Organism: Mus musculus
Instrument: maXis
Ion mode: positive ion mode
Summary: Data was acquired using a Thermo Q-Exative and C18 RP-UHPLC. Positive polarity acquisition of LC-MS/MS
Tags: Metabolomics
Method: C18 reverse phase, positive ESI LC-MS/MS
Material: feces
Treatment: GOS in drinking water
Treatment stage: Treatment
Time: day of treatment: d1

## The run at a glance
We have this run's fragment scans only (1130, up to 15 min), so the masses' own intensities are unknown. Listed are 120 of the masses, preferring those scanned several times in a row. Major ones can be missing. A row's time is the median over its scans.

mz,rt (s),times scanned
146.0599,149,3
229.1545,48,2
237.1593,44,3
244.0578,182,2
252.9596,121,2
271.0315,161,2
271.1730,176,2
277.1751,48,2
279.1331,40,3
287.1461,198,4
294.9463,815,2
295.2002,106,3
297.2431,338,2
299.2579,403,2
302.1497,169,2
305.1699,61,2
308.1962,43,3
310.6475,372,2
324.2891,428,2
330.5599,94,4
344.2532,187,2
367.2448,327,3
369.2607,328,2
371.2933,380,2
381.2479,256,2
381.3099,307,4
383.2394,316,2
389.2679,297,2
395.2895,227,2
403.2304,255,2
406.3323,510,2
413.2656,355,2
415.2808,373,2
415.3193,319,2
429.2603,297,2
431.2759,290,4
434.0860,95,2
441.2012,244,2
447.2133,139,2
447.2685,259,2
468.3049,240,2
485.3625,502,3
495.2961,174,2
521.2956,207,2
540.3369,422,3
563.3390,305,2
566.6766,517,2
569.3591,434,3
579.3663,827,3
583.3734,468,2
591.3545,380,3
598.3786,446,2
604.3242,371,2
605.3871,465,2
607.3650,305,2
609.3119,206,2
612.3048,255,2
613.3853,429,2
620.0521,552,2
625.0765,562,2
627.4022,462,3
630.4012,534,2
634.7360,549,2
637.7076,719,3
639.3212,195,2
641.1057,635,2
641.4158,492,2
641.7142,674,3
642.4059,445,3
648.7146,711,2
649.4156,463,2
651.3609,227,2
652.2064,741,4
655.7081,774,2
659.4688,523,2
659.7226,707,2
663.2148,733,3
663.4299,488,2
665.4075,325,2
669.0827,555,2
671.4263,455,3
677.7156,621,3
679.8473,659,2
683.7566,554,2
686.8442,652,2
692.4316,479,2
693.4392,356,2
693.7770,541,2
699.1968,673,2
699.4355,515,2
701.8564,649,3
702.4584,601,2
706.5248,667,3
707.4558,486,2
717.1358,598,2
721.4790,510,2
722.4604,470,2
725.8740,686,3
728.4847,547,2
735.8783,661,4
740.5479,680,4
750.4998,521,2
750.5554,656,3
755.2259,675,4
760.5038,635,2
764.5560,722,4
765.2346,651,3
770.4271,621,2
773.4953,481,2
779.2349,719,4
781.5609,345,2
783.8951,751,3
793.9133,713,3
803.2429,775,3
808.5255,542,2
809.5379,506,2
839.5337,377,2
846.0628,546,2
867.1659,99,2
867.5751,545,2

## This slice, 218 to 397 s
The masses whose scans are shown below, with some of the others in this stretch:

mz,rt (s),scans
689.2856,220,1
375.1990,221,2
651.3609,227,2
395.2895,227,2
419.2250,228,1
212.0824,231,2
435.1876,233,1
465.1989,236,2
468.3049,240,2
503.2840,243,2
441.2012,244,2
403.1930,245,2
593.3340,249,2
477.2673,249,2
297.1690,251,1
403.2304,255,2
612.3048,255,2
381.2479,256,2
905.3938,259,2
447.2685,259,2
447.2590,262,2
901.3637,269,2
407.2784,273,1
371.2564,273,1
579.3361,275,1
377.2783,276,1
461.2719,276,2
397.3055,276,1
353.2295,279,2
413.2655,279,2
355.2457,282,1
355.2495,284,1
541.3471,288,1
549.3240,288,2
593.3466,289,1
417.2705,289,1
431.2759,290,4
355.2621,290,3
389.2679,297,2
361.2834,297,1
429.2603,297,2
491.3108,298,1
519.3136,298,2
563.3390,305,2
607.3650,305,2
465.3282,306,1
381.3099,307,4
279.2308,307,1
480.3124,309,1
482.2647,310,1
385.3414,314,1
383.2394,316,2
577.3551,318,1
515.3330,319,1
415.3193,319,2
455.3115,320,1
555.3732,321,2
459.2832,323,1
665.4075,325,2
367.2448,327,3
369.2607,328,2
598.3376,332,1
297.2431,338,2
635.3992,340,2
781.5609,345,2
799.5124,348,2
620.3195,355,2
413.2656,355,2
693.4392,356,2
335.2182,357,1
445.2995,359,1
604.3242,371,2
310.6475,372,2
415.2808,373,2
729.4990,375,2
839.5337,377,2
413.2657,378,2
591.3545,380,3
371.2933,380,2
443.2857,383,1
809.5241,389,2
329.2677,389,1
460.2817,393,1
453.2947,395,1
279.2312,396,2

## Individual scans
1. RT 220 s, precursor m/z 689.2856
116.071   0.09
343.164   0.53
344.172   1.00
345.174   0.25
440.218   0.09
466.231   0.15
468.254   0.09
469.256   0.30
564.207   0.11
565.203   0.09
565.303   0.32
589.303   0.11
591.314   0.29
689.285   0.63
By mass alone: 116.071 C5H10NO2+.

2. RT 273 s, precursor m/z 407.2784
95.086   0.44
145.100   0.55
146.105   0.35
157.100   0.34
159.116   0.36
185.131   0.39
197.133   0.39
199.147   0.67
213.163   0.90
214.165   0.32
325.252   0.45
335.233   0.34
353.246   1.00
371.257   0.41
[M+H]+ of C24H38O5; best candidate, uncertain: 3-alpha-7-beta-12-keto, CC(CCC(=O)O)C1CCC2C3C(O)CC4CC(O)CCC4(C)C3CC(=O)C12C.
Peaks:
- m/z 95.086 C7H11+
- m/z 145.100 C11H13+
- m/z 157.100 C12H13+
- m/z 159.116 C12H15+
- m/z 185.131 C14H17+
- m/z 197.133 C15H17+
- m/z 199.147 C15H19+
- m/z 213.163 C16H21+ (loss of C8H18O5)
- m/z 325.252 C23H33O+
- m/z 353.246 C24H33O2+ (loss of 3 H2O)
- m/z 371.257 C24H35O3+ (loss of 2 H2O)
Ranked candidates for C24H38O5 [M+H]+:
- 67% 3-alpha-7-beta-12-keto, CC(CCC(=O)O)C1CCC2C3C(O)CC4CC(O)CCC4(C)C3CC(=O)C12C
- 5% CC(CCC(=O)O)C1CC(=O)C2C3CCC4CC(O)CCC4(C)C3CC(O)C12C
- 4% CC(CCC(=O)O)C1CCC2C3CCC4CC(O)CCC4(C)C3C(O)C(=O)C12C
- 24% not listed

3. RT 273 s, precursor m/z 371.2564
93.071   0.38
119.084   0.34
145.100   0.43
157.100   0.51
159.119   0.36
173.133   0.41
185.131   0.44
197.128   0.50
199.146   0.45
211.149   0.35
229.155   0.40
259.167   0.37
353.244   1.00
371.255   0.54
Comes out with scan 2, and the two masses fit one molecule, C24H38O5, as [M+H]+ there and [M+H-2H2O]+ here. That would make the ion C24H35O3+.
Peaks:
- m/z 93.071 C7H9+
- m/z 145.100 C11H13+
- m/z 157.100 C12H13+
- m/z 173.133 C13H17+ (loss of C11H18O3)
- m/z 185.131 C14H17+ (loss of C10H18O3)
- m/z 211.149 C16H19+ (loss of C8H16O3)
- m/z 259.167 C17H23O2+ (loss of C7H12O)
- m/z 353.244 C24H33O2+ (loss of H2O)
- m/z 371.255 precursor

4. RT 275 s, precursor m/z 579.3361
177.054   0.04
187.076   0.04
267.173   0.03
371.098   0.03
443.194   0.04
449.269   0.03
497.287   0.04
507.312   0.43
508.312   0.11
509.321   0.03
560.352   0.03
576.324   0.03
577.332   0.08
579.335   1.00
No confident match or formula.

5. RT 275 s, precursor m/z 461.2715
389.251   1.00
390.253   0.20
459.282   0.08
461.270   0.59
Ion C21H42NaO9+, likely [M+Na]+ of C21H42O9; structure open. This scan alone may not settle the call.
Ranked candidates for C21H42O9 [M+Na]+:
- 35% CCCCCCOCCOCCOCCOCCOCCOCCOCCC(=O)O
- 15% CC(O)COC(C)COC(C)COC(C)COC(C)COC(C)COCCC(=O)O
- 50% not listed

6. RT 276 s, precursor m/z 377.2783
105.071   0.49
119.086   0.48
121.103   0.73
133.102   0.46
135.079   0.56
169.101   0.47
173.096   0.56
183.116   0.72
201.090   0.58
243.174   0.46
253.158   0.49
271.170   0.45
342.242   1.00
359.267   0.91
Ion C22H37N2O3+, likely [M+H]+ of C22H36N2O3; structure open.
Peaks:
- m/z 105.071 C8H9+
- m/z 119.086 C9H11+
- m/z 133.102 C10H13+
- m/z 135.079 C9H11O+
- m/z 169.101 C13H13+
- m/z 173.096 C12H13O+
- m/z 183.116 C14H15+
- m/z 201.090 C13H13O2+
- m/z 243.174 C17H23O+ (loss of C5H14N2O2)
- m/z 342.242 C22H32NO2+ (loss of H2O + NH3)
- m/z 359.267 C22H35N2O2+ (loss of H2O)

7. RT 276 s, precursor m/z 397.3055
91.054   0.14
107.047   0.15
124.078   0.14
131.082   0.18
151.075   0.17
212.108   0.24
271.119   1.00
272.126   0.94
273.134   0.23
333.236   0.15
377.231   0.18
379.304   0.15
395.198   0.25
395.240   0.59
Tentative composition C22H41N2O4+. This spectrum alone may not be enough to confirm it. Some main peaks are unassigned, so the spectrum may be mixed.

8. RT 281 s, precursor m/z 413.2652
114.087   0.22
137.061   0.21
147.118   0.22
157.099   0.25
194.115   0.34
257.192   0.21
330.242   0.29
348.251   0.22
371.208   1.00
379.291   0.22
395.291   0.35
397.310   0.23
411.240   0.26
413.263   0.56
Tentative composition C24H38NaO4+. This scan alone may not settle the call. Some main peaks are unassigned, so the spectrum may be mixed.

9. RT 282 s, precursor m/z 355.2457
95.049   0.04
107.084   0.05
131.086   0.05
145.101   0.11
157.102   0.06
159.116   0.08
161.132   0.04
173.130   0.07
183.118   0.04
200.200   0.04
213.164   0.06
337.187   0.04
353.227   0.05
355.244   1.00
The ion is C20H35O5+. This scan alone may not settle the call.

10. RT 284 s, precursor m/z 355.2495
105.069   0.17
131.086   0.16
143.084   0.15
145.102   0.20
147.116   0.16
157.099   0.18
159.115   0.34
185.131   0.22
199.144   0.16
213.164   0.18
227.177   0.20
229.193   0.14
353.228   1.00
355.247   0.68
The ion is C20H35O5+. This scan alone may not settle the call. Some main peaks are unassigned, so the spectrum may be mixed.

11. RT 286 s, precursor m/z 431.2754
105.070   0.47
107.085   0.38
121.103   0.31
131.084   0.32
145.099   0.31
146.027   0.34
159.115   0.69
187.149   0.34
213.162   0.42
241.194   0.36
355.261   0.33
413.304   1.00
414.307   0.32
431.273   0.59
Tentative composition C24H40NaO5+.
Peaks:
- m/z 105.070 C8H9+
- m/z 107.085 C8H11+
- m/z 159.115 C12H15+
- m/z 187.149 C14H19+
- m/z 431.273 precursor

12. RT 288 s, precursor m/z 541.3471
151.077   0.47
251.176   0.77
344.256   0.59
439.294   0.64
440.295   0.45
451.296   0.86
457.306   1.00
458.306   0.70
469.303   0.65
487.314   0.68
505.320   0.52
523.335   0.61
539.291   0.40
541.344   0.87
Tentative composition C28H49N2O8+. This scan alone may not settle the call.
Peaks:
- m/z 251.176 C14H23N2O2+
- m/z 344.256 C22H34NO2+ (loss of C6H15NO6)
- m/z 439.294 C27H39N2O3+
- m/z 451.296 C28H39N2O3+
- m/z 457.306 C27H41N2O4+
- m/z 487.314 C28H43N2O5+ (loss of 3 H2O)
- m/z 523.335 C28H47N2O7+ (loss of H2O)
- m/z 541.344 precursor

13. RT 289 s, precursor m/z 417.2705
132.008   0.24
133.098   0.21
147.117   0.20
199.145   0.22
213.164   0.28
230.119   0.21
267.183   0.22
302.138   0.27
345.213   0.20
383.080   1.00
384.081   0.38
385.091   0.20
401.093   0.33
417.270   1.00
By mass alone: 147.117 C11H15+.

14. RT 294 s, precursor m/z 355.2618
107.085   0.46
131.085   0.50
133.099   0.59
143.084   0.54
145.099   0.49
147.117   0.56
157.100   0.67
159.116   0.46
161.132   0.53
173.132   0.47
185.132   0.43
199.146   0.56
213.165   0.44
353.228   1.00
By mass alone: 173.132 C13H17+, 147.117 C11H15+, 107.085 C8H11+.

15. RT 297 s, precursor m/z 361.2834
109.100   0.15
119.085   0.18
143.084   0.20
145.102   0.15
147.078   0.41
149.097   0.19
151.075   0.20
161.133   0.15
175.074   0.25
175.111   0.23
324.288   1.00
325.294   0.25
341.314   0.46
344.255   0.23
The ion is C22H37N2O2+. This scan alone may not settle the call.

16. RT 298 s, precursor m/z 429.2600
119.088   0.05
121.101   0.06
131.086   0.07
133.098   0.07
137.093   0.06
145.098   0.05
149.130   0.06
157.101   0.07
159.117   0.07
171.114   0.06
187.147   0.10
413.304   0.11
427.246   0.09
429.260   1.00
The ion is C24H38NaO5+. This scan alone may not settle the call.
Peaks:
- m/z 121.101 C9H13+
- m/z 131.086 C10H11+
- m/z 137.093 C7H14NaO+
- m/z 157.101 C12H13+
- m/z 159.117 C12H15+
- m/z 187.147 C14H19+
- m/z 429.260 precursor

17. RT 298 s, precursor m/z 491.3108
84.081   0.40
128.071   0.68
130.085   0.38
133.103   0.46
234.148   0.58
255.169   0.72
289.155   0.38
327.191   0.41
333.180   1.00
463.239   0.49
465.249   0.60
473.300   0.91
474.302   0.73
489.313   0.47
Tentative composition C27H43N2O6+.
Peaks:
- m/z 84.081 C5H10N+
- m/z 128.071 C6H10NO2+
- m/z 130.085 C6H12NO2+
- m/z 234.148 C14H20NO2+
- m/z 255.169 C13H23N2O3+
- m/z 289.155 C16H21N2O3+
- m/z 327.191 C16H27N2O5+ (loss of C11H16O)
- m/z 333.180 C18H25N2O4+ (loss of C9H18O2)
- m/z 473.300 C27H41N2O5+ (loss of H2O)

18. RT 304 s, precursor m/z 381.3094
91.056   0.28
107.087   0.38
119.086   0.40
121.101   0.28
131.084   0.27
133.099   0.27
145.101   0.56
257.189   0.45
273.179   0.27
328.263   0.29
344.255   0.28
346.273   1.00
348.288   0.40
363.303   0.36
Tentative composition C22H41N2O3+. This scan alone may not settle the call.
Peaks:
- m/z 119.086 C9H11+
- m/z 121.101 C9H13+
- m/z 131.084 C10H11+
- m/z 145.101 C11H13+
- m/z 328.263 C22H34NO+ (loss of 2 H2O + NH3)
- m/z 346.273 C22H36NO2+ (loss of H2O + NH3)
- m/z 363.303 C22H39N2O2+ (loss of H2O)

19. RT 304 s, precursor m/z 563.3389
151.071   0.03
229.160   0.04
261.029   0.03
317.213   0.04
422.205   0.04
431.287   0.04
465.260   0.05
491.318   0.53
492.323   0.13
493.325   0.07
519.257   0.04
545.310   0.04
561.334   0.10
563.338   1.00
Tentative composition C27H48N4NaO7+. This scan alone may not settle the call.
Peaks:
- m/z 151.071 C4H11N2O4+

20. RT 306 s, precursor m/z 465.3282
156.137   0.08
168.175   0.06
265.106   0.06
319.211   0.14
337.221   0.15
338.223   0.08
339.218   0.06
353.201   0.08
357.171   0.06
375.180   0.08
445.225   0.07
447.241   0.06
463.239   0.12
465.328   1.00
By mass alone: 168.175 C11H22N+.

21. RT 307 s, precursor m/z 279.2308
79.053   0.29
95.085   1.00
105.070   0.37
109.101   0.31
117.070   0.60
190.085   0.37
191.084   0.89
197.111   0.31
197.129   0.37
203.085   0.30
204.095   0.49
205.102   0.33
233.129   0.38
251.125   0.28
Tentative composition C18H31O2+. Some main peaks are unassigned, so the spectrum may be mixed.

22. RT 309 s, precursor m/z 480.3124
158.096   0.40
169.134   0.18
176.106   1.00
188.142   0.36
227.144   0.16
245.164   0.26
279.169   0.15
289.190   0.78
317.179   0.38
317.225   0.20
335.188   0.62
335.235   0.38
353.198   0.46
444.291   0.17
Tentative composition C27H46NO4S+.
Peaks:
- m/z 158.096 C11H12N+
- m/z 176.106 C11H14NO+
- m/z 188.142 C13H18N+
- m/z 227.144 C16H19O+
- m/z 317.179 C16H29O4S+ (loss of C11H17N)
- m/z 317.225 C24H29+
- m/z 335.235 C24H31O+
- m/z 444.291 C27H42NO2S+ (loss of 2 H2O)
Ranked candidates for C27H45NO4S [M+H]+:
- 47% CSCCNC(=O)CCC(C)C1CCC2C3C(=O)CC4CC(O)CCC4(C)C3CC(O)C12C
- 53% not listed

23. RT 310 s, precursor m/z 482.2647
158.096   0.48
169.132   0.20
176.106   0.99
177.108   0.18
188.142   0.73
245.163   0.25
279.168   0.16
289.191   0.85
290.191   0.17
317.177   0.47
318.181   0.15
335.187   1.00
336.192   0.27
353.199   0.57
Candidate ion formulas, none certain: C27H36N3O5+ 0.13.

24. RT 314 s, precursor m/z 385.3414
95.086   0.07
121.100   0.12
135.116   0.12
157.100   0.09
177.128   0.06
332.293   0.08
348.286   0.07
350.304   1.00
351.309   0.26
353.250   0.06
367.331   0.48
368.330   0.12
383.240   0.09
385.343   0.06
Tentative composition C22H45N2O3+.
Peaks:
- m/z 95.086 C7H11+
- m/z 121.100 C9H13+
- m/z 135.116 C10H15+
- m/z 157.100 C12H13+
- m/z 177.128 C12H17O+
- m/z 332.293 C22H38NO+ (loss of 2 H2O + NH3)
- m/z 350.304 C22H40NO2+ (loss of H2O + NH3)
- m/z 367.331 C22H43N2O2+ (loss of H2O)
- m/z 385.343 precursor

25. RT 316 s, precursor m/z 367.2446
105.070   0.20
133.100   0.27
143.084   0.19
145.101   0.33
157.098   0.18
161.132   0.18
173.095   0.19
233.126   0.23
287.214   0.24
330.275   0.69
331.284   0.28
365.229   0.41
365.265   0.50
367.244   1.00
By mass alone: 145.101 C11H13+, 105.070 C8H9+.

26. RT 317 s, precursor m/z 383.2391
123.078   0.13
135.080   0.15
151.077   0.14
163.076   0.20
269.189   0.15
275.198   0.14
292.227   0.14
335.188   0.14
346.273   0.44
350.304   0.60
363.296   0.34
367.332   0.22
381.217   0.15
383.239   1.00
Not annotated.

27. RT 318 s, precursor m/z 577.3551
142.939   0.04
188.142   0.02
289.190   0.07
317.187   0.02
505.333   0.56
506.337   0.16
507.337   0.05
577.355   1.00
Tentative composition C40H46N2Na+. Another ion of the same compound would help confirm this.

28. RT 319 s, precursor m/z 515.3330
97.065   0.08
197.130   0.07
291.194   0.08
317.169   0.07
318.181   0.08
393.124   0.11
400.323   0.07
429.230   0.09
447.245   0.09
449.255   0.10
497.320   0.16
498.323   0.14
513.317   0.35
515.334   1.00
Tentative composition C26H47N2O8+. This scan alone may not settle the call.

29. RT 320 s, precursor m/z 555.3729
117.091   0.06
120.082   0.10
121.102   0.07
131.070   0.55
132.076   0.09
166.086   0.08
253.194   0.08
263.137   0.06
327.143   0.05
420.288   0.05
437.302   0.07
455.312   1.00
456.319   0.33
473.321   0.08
By mass alone: 121.102 C9H13+.

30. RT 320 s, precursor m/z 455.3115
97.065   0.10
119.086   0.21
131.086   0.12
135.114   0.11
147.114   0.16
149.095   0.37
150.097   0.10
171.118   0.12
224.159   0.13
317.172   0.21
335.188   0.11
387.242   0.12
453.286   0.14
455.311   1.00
By mass alone: 131.086 C10H11+, 119.086 C9H11+.

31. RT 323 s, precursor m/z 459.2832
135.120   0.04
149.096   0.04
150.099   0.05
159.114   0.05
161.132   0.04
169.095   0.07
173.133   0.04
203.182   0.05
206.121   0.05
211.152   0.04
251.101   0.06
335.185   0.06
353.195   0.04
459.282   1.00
Tentative composition C24H40N2NaO5+. Another ion of the same compound would help confirm this.
Peaks:
- m/z 149.096 C10H13O+
- m/z 161.132 C12H17+
- m/z 169.095 C6H14N2NaO2+
- m/z 173.133 C13H17+
- m/z 335.185 C19H27O5+ (loss of C5H13N2Na)
- m/z 459.282 precursor

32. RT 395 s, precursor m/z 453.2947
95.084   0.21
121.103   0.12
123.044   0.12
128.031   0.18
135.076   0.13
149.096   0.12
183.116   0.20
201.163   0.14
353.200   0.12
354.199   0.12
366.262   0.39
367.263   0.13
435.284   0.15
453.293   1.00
Losses from the precursor: H2O to 435.284.

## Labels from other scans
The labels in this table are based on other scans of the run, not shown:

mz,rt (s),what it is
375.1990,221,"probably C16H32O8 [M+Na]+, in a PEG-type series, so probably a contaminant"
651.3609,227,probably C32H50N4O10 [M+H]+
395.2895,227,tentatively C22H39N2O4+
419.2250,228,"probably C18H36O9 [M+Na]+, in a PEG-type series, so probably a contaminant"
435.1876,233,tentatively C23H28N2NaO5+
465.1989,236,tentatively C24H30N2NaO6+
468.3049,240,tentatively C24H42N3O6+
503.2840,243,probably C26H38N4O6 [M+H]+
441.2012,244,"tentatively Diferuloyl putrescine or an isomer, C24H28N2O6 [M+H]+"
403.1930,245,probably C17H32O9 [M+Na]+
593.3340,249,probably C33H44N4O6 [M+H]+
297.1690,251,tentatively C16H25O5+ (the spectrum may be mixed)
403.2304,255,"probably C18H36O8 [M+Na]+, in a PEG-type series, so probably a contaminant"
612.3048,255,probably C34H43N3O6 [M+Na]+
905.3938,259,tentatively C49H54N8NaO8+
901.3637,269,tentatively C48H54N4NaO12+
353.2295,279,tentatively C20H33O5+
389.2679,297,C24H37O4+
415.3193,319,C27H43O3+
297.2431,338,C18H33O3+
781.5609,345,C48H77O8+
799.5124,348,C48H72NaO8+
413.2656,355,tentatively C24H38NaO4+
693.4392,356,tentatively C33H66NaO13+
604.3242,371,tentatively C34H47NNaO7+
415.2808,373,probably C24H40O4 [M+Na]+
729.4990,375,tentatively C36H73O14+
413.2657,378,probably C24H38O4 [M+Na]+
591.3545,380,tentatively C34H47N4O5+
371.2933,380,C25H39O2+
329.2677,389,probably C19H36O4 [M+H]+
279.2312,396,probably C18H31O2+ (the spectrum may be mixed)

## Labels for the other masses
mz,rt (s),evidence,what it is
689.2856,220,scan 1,unknown
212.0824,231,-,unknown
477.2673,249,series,"probably an ethoxylated polymer, in a series with steps of C2H4O"
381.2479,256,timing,"probably [M+H]+ of the molecule that gives 403.2304 (C18H36O8), in a PEG-type series, so probably a contaminant"
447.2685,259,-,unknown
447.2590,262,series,"probably an ethoxylated polymer, in a series with steps of C2H4O"
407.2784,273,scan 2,"tentatively 3-alpha-7-beta-12-keto, C24H38O5 [M+H]+"
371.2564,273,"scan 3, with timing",probably [M+H-2H2O]+ of the molecule that gives 407.2784 (tentatively 3-alpha-7-beta-12-keto)
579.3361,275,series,"probably an ethoxylated polymer, in a series with steps of C2H4O"
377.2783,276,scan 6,probably C22H36N2O3 [M+H]+
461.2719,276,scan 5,probably C21H42O9 [M+Na]+
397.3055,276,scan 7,tentatively C22H41N2O4+ (the spectrum may be mixed)
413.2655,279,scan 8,tentatively C24H38NaO4+ (the spectrum may be mixed)
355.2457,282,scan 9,probably C20H35O5+
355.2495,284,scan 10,probably C20H35O5+ (the spectrum may be mixed)
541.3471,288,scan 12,tentatively C28H49N2O8+
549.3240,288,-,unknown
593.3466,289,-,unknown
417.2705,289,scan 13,unknown
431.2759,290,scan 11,tentatively C24H40NaO5+
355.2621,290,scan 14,unknown
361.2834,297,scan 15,probably C22H37N2O2+
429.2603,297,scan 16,probably C24H38NaO5+
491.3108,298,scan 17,tentatively C27H43N2O6+
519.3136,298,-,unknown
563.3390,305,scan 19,tentatively C27H48N4NaO7+
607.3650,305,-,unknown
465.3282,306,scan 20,unknown
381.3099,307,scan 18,tentatively C22H41N2O3+
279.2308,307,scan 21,tentatively C18H31O2+ (the spectrum may be mixed)
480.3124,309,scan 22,tentatively C27H46NO4S+
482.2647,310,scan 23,unknown
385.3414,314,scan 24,tentatively C22H45N2O3+
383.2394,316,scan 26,unknown
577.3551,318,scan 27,tentatively C40H46N2Na+
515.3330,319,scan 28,tentatively C26H47N2O8+
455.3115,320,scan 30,unknown
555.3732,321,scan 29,unknown
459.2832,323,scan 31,tentatively C24H40N2NaO5+
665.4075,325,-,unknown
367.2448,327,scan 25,unknown
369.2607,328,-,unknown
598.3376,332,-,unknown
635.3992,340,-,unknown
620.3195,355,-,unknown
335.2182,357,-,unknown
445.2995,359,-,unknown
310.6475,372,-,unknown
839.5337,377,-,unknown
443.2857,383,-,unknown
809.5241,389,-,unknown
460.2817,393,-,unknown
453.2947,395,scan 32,unknown

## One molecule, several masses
- At 255 s, 2 masses probably come from one molecule, C18H36O8, in a PEG-type series, so probably a contaminant: 403.2304 [M+Na]+ and 381.2479 [M+H]+.
- At 273 s, 2 masses probably come from one molecule, tentatively 3-alpha-7-beta-12-keto (C24H38O5): 407.2784 [M+H]+ and 371.2564 [M+H-2H2O]+.